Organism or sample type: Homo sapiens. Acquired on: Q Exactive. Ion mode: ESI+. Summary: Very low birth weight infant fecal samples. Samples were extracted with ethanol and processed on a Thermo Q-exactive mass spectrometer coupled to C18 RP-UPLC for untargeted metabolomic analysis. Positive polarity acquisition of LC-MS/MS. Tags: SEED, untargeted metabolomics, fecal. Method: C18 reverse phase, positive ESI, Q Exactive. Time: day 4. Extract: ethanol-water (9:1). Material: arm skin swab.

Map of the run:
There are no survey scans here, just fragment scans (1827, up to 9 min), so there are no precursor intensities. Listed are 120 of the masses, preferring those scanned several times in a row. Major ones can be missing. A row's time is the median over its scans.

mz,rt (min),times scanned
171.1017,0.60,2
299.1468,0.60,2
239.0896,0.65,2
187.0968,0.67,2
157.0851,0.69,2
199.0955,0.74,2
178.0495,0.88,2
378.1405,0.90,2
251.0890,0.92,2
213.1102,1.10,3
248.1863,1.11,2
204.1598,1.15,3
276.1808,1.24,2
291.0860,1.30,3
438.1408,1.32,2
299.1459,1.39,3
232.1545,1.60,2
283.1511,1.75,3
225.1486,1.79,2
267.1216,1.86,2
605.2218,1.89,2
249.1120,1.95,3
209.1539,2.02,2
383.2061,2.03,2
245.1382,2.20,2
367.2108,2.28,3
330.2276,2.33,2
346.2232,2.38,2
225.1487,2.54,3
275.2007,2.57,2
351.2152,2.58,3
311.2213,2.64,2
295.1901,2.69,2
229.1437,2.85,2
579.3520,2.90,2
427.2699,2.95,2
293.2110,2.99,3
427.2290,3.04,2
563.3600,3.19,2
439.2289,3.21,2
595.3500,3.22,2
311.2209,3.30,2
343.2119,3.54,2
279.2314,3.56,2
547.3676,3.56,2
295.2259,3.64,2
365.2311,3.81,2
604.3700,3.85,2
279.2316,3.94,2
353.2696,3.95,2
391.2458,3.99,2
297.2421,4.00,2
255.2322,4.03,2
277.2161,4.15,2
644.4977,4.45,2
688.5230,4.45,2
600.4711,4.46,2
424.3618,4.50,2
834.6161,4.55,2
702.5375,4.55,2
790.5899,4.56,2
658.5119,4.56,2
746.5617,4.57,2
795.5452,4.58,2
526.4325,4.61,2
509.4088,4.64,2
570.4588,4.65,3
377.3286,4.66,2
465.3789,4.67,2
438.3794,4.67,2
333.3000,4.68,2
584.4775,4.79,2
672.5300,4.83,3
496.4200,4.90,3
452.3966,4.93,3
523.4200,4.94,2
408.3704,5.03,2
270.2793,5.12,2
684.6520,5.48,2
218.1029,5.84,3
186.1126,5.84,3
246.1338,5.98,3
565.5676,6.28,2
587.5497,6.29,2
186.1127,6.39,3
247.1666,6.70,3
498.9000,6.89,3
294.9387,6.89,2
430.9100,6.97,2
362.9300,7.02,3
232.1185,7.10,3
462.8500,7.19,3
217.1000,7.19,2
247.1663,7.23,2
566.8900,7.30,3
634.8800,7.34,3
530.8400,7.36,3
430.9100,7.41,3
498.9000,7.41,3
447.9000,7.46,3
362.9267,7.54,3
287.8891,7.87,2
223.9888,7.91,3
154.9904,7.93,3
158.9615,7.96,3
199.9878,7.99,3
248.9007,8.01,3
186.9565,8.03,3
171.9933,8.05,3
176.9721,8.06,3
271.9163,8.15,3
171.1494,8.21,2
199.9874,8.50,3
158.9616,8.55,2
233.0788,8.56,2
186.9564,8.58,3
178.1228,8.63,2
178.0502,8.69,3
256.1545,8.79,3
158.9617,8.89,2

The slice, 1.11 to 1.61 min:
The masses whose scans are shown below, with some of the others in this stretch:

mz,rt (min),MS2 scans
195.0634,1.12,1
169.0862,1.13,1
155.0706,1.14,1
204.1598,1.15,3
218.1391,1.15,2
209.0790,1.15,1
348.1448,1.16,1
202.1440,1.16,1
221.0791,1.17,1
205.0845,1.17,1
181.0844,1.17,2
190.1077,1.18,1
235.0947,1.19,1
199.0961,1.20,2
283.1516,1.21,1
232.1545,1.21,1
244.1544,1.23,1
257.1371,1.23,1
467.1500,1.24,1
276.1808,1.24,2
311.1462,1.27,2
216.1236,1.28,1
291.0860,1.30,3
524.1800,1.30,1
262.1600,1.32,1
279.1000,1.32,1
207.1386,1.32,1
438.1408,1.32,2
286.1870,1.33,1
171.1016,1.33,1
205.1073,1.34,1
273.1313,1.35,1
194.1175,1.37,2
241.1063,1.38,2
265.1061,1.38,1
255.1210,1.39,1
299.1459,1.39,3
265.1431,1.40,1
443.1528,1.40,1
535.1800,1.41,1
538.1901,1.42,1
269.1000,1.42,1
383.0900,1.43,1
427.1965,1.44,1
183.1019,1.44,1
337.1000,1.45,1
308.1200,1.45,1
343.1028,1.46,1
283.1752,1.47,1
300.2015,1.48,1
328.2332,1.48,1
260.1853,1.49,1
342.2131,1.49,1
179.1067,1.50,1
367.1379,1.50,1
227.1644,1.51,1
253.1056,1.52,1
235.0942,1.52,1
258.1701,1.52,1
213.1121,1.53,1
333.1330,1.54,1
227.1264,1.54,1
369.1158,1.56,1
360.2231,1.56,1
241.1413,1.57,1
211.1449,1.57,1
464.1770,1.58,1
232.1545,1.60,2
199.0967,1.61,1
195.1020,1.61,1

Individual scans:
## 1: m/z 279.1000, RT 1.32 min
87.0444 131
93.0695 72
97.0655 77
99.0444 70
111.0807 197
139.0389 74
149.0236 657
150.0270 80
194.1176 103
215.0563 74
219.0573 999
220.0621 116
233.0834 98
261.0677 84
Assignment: By mass alone: 97.0655 C6H9O+, 93.0695 C7H9+, 87.0444 C4H7O2+.

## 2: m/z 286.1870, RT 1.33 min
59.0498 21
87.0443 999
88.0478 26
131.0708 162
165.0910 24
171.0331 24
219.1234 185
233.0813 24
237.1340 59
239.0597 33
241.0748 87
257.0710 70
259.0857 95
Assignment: Best ion formula, uncertain: C11H28NO7+. A better scan would help confirm this. Confidence 0.66.
Assigned peaks: 87.0443: C4H7O2+; 131.0708: C6H11O3+; 219.1234: C10H19O5+; 237.1340: C10H21O6+
Structure candidates for C11H24O7 [M+NH4]+, most likely first: 0.10 COC(O)COCCOCCOCCOCCO; 0.90 none of these

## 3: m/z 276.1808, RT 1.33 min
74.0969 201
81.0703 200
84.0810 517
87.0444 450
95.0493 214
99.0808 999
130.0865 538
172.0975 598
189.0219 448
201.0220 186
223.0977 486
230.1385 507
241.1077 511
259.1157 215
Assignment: Best ion formula, uncertain: C13H26NO5+. This ion alone may not settle the call. Confidence 0.63.
Assigned peaks: 74.0969: C4H12N+; 81.0703: C6H9+; 84.0810: C5H10N+; 87.0444: C4H7O2+; 95.0493: C6H7O+; 99.0808: C6H11O+; 130.0865: C6H12NO2+; 172.0975: C8H14NO3+; 230.1385: C11H20NO4+ (C2H6O lost)

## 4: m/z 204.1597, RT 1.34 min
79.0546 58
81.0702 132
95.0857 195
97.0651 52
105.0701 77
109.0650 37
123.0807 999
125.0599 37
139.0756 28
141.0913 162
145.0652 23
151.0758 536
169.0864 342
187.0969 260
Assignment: C10H22NO3+; most likely C10H18O3 as [M+NH4]+. No structure assigned. Confidence 0.78.
Assigned peaks: 79.0546: C6H7+; 81.0702: C6H9+; 95.0857: C7H11+; 97.0651: C6H9O+; 105.0701: C8H9+; 141.0913: C8H13O2+

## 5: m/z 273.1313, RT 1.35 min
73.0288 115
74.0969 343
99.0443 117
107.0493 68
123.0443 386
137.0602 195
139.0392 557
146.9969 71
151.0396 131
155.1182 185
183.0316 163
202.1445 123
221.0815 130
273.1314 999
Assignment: Best ion formula, uncertain: C11H22NaO6+. This spectrum alone may not be enough to confirm it. Confidence 0.72.
Assigned peaks: 73.0288: C3H5O2+; 99.0443: C5H7O2+; 107.0493: C7H7O+; 123.0443: C7H7O2+; 137.0602: C8H9O2+; 139.0392: C7H7O3+; 273.1314: C11H22NaO6+ (precursor)

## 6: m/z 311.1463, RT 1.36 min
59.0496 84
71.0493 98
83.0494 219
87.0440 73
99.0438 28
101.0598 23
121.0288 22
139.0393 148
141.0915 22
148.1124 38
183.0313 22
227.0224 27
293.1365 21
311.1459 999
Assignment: Best ion formula, uncertain: C14H24NaO6+. A better scan would help confirm this. Confidence 0.74.
Assigned peaks: 59.0496: C3H7O+; 71.0493: C4H7O+; 83.0494: C5H7O+; 87.0440: C4H7O2+; 99.0438: C5H7O2+; 101.0598: C5H9O2+; 121.0288: C7H5O2+; 139.0393: C7H7O3+; 141.0915: C8H13O2+; 293.1365: C14H22NaO5+ (H2O lost); 311.1459: C14H24NaO6+ (precursor)

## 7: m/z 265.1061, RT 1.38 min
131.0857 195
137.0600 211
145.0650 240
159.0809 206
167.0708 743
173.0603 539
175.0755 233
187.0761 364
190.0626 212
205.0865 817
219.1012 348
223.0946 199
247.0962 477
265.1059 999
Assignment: The ion is C14H17O5+. Confidence 0.97.
Assigned peaks: 131.0857: C10H11+; 137.0600: C8H9O2+; 145.0650: C10H9O+; 159.0809: C11H11O+; 167.0708: C9H11O3+ (C5H6O2 lost); 173.0603: C11H9O2+ (C3H8O3 lost); 175.0755: C11H11O2+ (C3H6O3 lost); 187.0761: C12H11O2+ (C2H6O3 lost); 190.0626: C11H10O3+•; 205.0865: C12H13O3+ (C2H4O2 lost); 219.1012: C13H15O3+ (CH2O2 lost); 247.0962: C14H15O4+ (H2O lost); 265.1059: C14H17O5+ (precursor)

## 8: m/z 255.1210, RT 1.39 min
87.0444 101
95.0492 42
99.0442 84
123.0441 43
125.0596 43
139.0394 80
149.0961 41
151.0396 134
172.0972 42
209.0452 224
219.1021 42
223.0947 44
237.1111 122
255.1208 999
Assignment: Losses from the precursor: H2O to 237.1111, CH4O to 223.0947. By mass alone: 87.0444 C4H7O2+.

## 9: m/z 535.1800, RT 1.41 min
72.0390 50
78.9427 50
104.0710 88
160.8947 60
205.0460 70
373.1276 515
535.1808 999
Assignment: The ion is C24H32NaO12+. A better scan would help confirm this. Confidence 0.91.
Assigned peaks: 205.0460: C9H10NaO4+; 373.1276: C18H22NaO7+; 535.1808: C24H32NaO12+ (precursor)

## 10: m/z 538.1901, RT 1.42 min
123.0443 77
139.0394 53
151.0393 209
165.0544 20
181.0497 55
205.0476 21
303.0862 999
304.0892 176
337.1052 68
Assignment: Ranked ion formulas (unconfirmed): C23H33NNaO12+ 0.39.

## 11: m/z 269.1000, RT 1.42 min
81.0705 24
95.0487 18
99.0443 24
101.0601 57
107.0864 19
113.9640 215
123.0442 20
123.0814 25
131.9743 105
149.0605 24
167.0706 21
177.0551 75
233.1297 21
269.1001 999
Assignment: The ion is C11H18NaO6+. This ion alone may not settle the call.

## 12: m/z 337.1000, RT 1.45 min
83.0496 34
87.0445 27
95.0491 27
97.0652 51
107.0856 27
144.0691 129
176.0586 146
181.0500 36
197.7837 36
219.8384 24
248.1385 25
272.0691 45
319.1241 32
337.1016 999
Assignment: By mass alone: 107.0856 C8H11+, 87.0445 C4H7O2+.

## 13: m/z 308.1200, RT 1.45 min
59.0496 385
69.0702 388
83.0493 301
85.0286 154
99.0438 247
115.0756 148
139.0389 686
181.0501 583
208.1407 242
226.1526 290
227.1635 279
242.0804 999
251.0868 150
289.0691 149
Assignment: By mass alone: 85.0286 C4H5O2+, 69.0702 C5H9+, 59.0496 C3H7O+.

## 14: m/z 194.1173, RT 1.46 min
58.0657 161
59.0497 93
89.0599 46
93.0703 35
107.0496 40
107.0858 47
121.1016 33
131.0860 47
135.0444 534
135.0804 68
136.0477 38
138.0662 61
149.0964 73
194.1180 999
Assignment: C11H16NO2+; most likely C11H15NO2 as [M+H]+. No structure assigned. Confidence 0.84.
Assigned peaks: 58.0657: C3H8N+; 59.0497: C3H7O+; 93.0703: C7H9+; 107.0496: C7H7O+ (C4H9NO lost); 107.0858: C8H11+ (C3H5NO2 lost); 121.1016: C9H13+ (C2H3NO2 lost); 131.0860: C10H11+ (CH5NO2 lost); 135.0444: C8H7O2+ (C3H9N lost); 135.0804: C9H11O+ (C2H5NO lost); 149.0964: C10H13O+ (CH3NO lost); 194.1180: C11H16NO2+ (precursor)

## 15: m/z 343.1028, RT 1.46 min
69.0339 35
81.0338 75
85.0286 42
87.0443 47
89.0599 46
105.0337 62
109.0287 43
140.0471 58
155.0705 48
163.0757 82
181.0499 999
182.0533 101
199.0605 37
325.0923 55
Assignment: Tentatively COc1cc(C(=O)OCC2OC(O)C(O)C(O)C2O)cc(OC)c1O or a related isomer (C15H20O10, [M+H-H2O]+). Confidence 0.55.
Assigned peaks: 81.0338: C5H5O+; 85.0286: C4H5O2+; 87.0443: C4H7O2+; 89.0599: C4H9O2+; 105.0337: C7H5O+; 109.0287: C6H5O2+; 155.0705: C8H11O3+; 163.0757: C10H11O2+; 181.0499: C9H9O4+; 325.0923: C15H17O8+ (H2O lost)

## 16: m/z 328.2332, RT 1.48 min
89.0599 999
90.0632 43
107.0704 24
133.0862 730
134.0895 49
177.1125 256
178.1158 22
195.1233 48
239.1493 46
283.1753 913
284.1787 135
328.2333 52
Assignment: Tentatively CCOCCOCCOCCOCCOCCOCCO (C14H30O7, [M+NH4]+). Confidence 0.63. Class: Organooxygen compounds.
Assigned peaks: 89.0599: C4H9O2+; 133.0862: C6H13O3+; 177.1125: C8H17O4+; 195.1233: C8H19O5+; 239.1493: C10H23O6+ (C4H11NO lost); 283.1753: C12H27O7+ (C2H7N lost); 328.2333: C14H34NO7+ (precursor)
Structure candidates for C14H30O7 [M+NH4]+, most likely first: 0.63 CCOCCOCCOCCOCCOCCOCCO; 0.37 none of these

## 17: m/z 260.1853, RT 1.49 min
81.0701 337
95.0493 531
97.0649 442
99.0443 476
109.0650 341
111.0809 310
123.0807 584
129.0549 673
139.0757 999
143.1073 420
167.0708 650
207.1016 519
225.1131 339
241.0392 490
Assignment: C13H26NO4+; most likely C13H22O4 as [M+NH4]+. No structure assigned. A better scan would help confirm this. Confidence 0.74.
Assigned peaks: 81.0701: C6H9+; 95.0493: C6H7O+; 97.0649: C6H9O+; 99.0443: C5H7O2+; 109.0650: C7H9O+; 111.0809: C7H11O+; 129.0549: C6H9O3+; 139.0757: C8H11O2+; 143.1073: C8H15O2+

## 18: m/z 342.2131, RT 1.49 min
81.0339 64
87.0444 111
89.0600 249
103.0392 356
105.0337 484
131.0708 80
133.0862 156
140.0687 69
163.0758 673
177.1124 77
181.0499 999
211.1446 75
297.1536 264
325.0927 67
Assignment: C14H32NO8+; most likely C14H28O8 as [M+NH4]+. No structure assigned. Confidence 0.86.
Assigned peaks: 81.0339: C5H5O+; 87.0444: C4H7O2+; 89.0600: C4H9O2+; 103.0392: C4H7O3+; 105.0337: C7H5O+; 131.0708: C6H11O3+; 133.0862: C6H13O3+; 163.0758: C10H11O2+; 177.1124: C8H17O4+; 181.0499: C9H9O4+; 297.1536: C12H25O8+ (C2H7N lost)
Structure candidates for C14H28O8 [M+NH4]+, most likely first: 0.12 CCOC(=O)COCCOCCOCCOCCOCCO; 0.88 none of these

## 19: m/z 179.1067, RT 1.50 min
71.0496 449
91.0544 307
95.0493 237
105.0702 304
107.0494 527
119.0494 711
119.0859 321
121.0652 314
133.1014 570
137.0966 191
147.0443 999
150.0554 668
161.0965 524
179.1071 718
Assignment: The ion is C11H15O2+. Confidence 0.99.
Assigned peaks: 71.0496: C4H7O+; 91.0544: C7H7+ (C4H8O2 lost); 95.0493: C6H7O+ (C5H8O lost); 105.0702: C8H9+ (C3H6O2 lost); 107.0494: C7H7O+ (C4H8O lost); 119.0494: C8H7O+ (C3H8O lost); 119.0859: C9H11+ (C2H4O2 lost); 121.0652: C8H9O+ (C3H6O lost); 133.1014: C10H13+ (CH2O2 lost); 137.0966: C9H13O+ (C2H2O lost); 161.0965: C11H13O+ (H2O lost); 179.1071: C11H15O2+ (precursor)

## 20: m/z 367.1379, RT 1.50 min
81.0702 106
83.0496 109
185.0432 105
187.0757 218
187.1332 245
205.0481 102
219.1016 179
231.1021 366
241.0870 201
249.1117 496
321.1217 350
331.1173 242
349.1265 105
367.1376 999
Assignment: C18H23O8+; most likely C18H22O8 as [M+H]+. No structure assigned. A better scan would help confirm this. Confidence 0.72.
Assigned peaks: 81.0702: C6H9+; 83.0496: C5H7O+; 187.0757: C12H11O2+; 187.1332: C10H19O3+; 219.1016: C13H15O3+; 231.1021: C14H15O3+; 241.0870: C15H13O3+; 249.1117: C14H17O4+; 331.1173: C18H19O6+ (2 H2O lost); 349.1265: C18H21O7+ (H2O lost); 367.1376: C18H23O8+ (precursor)

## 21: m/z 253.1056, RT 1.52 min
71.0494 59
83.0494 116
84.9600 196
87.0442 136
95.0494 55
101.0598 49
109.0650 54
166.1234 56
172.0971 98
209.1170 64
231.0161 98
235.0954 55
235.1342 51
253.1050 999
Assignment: C11H18NaO5+; most likely C11H18O5 as [M+Na]+. No structure assigned. A better scan would help confirm this. Confidence 0.84.
Assigned peaks: 71.0494: C4H7O+; 83.0494: C5H7O+; 87.0442: C4H7O2+; 95.0494: C6H7O+; 101.0598: C5H9O2+; 109.0650: C7H9O+; 235.0954: C11H16NaO4+ (H2O lost); 253.1050: C11H18NaO5+ (precursor)

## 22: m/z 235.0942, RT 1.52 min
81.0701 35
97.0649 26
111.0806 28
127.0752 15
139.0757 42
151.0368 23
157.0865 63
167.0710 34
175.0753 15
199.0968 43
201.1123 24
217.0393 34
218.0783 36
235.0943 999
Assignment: C11H16NaO4+; most likely C11H16O4 as [M+Na]+. No structure assigned. Confidence 0.79.
Assigned peaks: 81.0701: C6H9+; 97.0649: C6H9O+; 111.0806: C7H11O+; 127.0752: C7H11O2+; 139.0757: C8H11O2+ (C3H5NaO2 lost); 151.0368: C6H8NaO3+ (C5H8O lost); 157.0865: C8H13O3+ (C3H3NaO lost); 167.0710: C9H11O3+ (C2H5NaO lost); 175.0753: C11H11O2+; 199.0968: C10H15O4+ (CHNa lost); 235.0943: C11H16NaO4+ (precursor)

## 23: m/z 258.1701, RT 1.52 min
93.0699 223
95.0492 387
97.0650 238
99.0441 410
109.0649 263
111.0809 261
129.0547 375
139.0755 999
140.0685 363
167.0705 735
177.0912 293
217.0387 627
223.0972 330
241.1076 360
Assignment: C13H24NO4+; most likely C13H20O4 as [M+NH4]+. No structure assigned. Confidence 0.85.
Assigned peaks: 93.0699: C7H9+; 95.0492: C6H7O+; 97.0650: C6H9O+; 99.0441: C5H7O2+; 109.0649: C7H9O+; 111.0809: C7H11O+; 129.0547: C6H9O3+; 139.0755: C8H11O2+; 177.0912: C11H13O2+

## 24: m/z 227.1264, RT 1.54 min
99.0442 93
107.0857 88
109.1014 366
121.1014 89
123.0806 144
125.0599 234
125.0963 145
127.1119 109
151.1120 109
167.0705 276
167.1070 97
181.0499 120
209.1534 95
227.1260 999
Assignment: Ranked ion formulas (unconfirmed): C12H19O4+ 0.79. Assuming C12H19O4+: fragment formulas: 167.1070 C10H15O2+, 167.0705 C9H11O3+, 151.1120 C10H15O+, 127.1119 C8H15O+, 125.0963 C8H13O+, 125.0599 C7H9O2+, 121.1014 C9H13+, 109.1014 C8H13+, 107.0857 C8H11+, 99.0442 C5H7O2+.

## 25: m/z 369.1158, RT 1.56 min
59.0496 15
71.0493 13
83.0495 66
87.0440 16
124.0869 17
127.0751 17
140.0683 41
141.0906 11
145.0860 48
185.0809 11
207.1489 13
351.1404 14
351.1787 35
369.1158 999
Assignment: C15H22NaO9+; most likely C15H22O9 as [M+Na]+. No structure assigned. Confidence 0.81.
Assigned peaks: 59.0496: C3H7O+; 71.0493: C4H7O+; 83.0495: C5H7O+; 87.0440: C4H7O2+; 127.0751: C7H11O2+; 141.0906: C8H13O2+; 145.0860: C7H13O3+; 185.0809: C9H13O4+; 369.1158: C15H22NaO9+ (precursor)

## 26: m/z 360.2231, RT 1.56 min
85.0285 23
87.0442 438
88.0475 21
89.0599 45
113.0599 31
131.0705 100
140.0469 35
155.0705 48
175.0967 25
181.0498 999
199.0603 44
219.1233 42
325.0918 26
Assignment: Best ion formula, uncertain: C14H34NO9+. Confidence 0.58.
Assigned peaks: 87.0442: C4H7O2+; 89.0599: C4H9O2+; 131.0705: C6H11O3+; 155.0705: C8H11O3+; 181.0498: C9H9O4+

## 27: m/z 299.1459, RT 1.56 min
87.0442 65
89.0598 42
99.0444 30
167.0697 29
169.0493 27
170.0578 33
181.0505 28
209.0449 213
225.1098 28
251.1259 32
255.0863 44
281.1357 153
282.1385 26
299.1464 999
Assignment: Best ion formula, uncertain: C13H24NaO6+. A better scan would help confirm this.

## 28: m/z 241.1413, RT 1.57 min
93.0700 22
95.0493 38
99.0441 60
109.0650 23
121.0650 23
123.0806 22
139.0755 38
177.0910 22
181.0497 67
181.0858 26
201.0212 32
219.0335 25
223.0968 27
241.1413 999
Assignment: Unassigned.

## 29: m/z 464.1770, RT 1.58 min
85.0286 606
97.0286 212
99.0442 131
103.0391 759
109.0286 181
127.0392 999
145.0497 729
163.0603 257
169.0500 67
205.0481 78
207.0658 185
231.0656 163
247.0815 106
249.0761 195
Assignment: Tentatively COc1cc(OC2OC(COC(=O)CC(C)(O)CC(=O)O)C(O)C(O)C2O)ccc1O or a related isomer (C19H26O12, [M+NH4]+). Confidence 0.51.
Assigned peaks: 85.0286: C4H5O2+; 97.0286: C5H5O2+; 99.0442: C5H7O2+; 103.0391: C4H7O3+; 109.0286: C6H5O2+; 127.0392: C6H7O3+; 145.0497: C6H9O4+; 163.0603: C6H11O5+; 169.0500: C8H9O4+; 207.0658: C11H11O4+; 231.0656: C13H11O4+; 247.0815: C10H15O7+; 249.0761: C13H13O5+
Structure candidates for C19H26O12 [M+NH4]+, most likely first: 0.28 COc1cc(OC2OC(COC(=O)CC(C)(O)CC(=O)O)C(O)C(O)C2O)ccc1O; 0.72 none of these

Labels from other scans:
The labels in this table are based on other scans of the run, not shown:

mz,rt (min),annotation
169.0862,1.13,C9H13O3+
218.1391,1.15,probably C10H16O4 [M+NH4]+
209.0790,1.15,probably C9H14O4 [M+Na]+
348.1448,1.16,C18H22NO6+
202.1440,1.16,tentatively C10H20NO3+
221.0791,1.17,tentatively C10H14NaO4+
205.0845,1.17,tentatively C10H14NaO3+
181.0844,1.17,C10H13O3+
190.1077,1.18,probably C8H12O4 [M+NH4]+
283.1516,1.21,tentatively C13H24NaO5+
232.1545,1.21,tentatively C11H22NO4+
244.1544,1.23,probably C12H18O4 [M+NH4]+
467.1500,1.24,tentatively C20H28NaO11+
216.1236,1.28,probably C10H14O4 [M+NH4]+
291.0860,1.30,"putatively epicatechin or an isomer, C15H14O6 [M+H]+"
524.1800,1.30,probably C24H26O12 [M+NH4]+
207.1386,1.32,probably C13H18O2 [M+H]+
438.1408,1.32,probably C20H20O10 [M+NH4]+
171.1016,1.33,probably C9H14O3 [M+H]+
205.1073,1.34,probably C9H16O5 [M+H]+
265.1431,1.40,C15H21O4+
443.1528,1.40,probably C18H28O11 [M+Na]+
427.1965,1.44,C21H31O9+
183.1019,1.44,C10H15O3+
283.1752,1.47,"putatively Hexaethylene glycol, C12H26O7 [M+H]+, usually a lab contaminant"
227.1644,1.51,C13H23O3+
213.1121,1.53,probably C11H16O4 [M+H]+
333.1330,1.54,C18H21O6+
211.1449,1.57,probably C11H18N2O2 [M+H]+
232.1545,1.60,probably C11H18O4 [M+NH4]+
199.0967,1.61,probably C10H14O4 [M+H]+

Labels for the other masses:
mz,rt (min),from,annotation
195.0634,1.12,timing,probably [M+Na]+ of the molecule that gives 190.1077 (C8H12O4)
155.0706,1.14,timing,probably [M+H-H2O]+ of the molecule that gives 190.1077 (C8H12O4)
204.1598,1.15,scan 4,probably C10H18O3 [M+NH4]+
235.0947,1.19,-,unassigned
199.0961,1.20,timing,probably [M+H]+ of the molecule that gives 216.1236 (C10H14O4)
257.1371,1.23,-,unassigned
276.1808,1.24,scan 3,tentatively C13H26NO5+
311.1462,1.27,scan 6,tentatively C14H24NaO6+
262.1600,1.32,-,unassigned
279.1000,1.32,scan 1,unassigned
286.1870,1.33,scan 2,tentatively C11H28NO7+
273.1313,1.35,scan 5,tentatively C11H22NaO6+
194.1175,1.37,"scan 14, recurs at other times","probably C11H15NO2 [M+H]+ (perhaps background, or a peak's tail)"
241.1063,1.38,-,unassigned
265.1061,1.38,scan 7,C14H17O5+
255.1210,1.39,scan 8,unassigned
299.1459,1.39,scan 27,tentatively C13H24NaO6+
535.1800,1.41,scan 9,probably C24H32NaO12+
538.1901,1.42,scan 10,unassigned
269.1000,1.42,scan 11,probably C11H18NaO6+
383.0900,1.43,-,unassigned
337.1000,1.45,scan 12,unassigned
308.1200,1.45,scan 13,unassigned
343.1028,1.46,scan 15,"tentatively COc1cc(C(=O)OCC2OC(O)C(O)C(O)C2O)cc(OC)c1O or an isomer, C15H20O10 [M+H-H2O]+"
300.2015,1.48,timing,"probably [M+NH4]+ of the molecule that gives 283.1752 (putatively Hexaethylene glycol), usually a lab contaminant"
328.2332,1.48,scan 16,"tentatively CCOCCOCCOCCOCCOCCOCCO, C14H30O7 [M+NH4]+, usually a lab contaminant"
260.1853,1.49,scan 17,probably C13H22O4 [M+NH4]+
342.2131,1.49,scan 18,probably C14H28O8 [M+NH4]+
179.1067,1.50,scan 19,C11H15O2+
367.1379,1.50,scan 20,probably C18H22O8 [M+H]+
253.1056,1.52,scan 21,probably C11H18O5 [M+Na]+
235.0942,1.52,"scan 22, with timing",probably [M+Na]+ of the molecule that gives 213.1121 (C11H16O4)
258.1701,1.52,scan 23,probably C13H20O4 [M+NH4]+
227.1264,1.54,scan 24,unassigned
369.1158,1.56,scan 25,probably C15H22O9 [M+Na]+
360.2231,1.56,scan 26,"tentatively C14H34NO9+, in a PEG-type series, so probably a contaminant"
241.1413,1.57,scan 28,unassigned
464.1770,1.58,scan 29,"tentatively COc1cc(OC2OC(COC(=O)CC(C)(O)CC(=O)O)C(O)C(O)C2O)ccc1O or an isomer, C19H26O12 [M+NH4]+"
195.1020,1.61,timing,probably [M+H-H2O]+ of the molecule that gives 213.1121 (C11H16O4)

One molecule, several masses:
- At 1.18 min, 3 masses probably come from one molecule, C8H12O4: 190.1077 [M+NH4]+, 195.0634 [M+Na]+ and 155.0706 [M+H-H2O]+.
- At 1.28 min, 2 masses probably come from one molecule, C10H14O4: 216.1236 [M+NH4]+ and 199.0961 [M+H]+.
- At 1.47 min, 2 masses probably come from one molecule, putatively Hexaethylene glycol (C12H26O7), usually a lab contaminant: 283.1752 [M+H]+ and 300.2015 [M+NH4]+.
- At 1.53 min, 3 masses probably come from one molecule, C11H16O4: 213.1121 [M+H]+, 235.0942 [M+Na]+ and 195.1020 [M+H-H2O]+.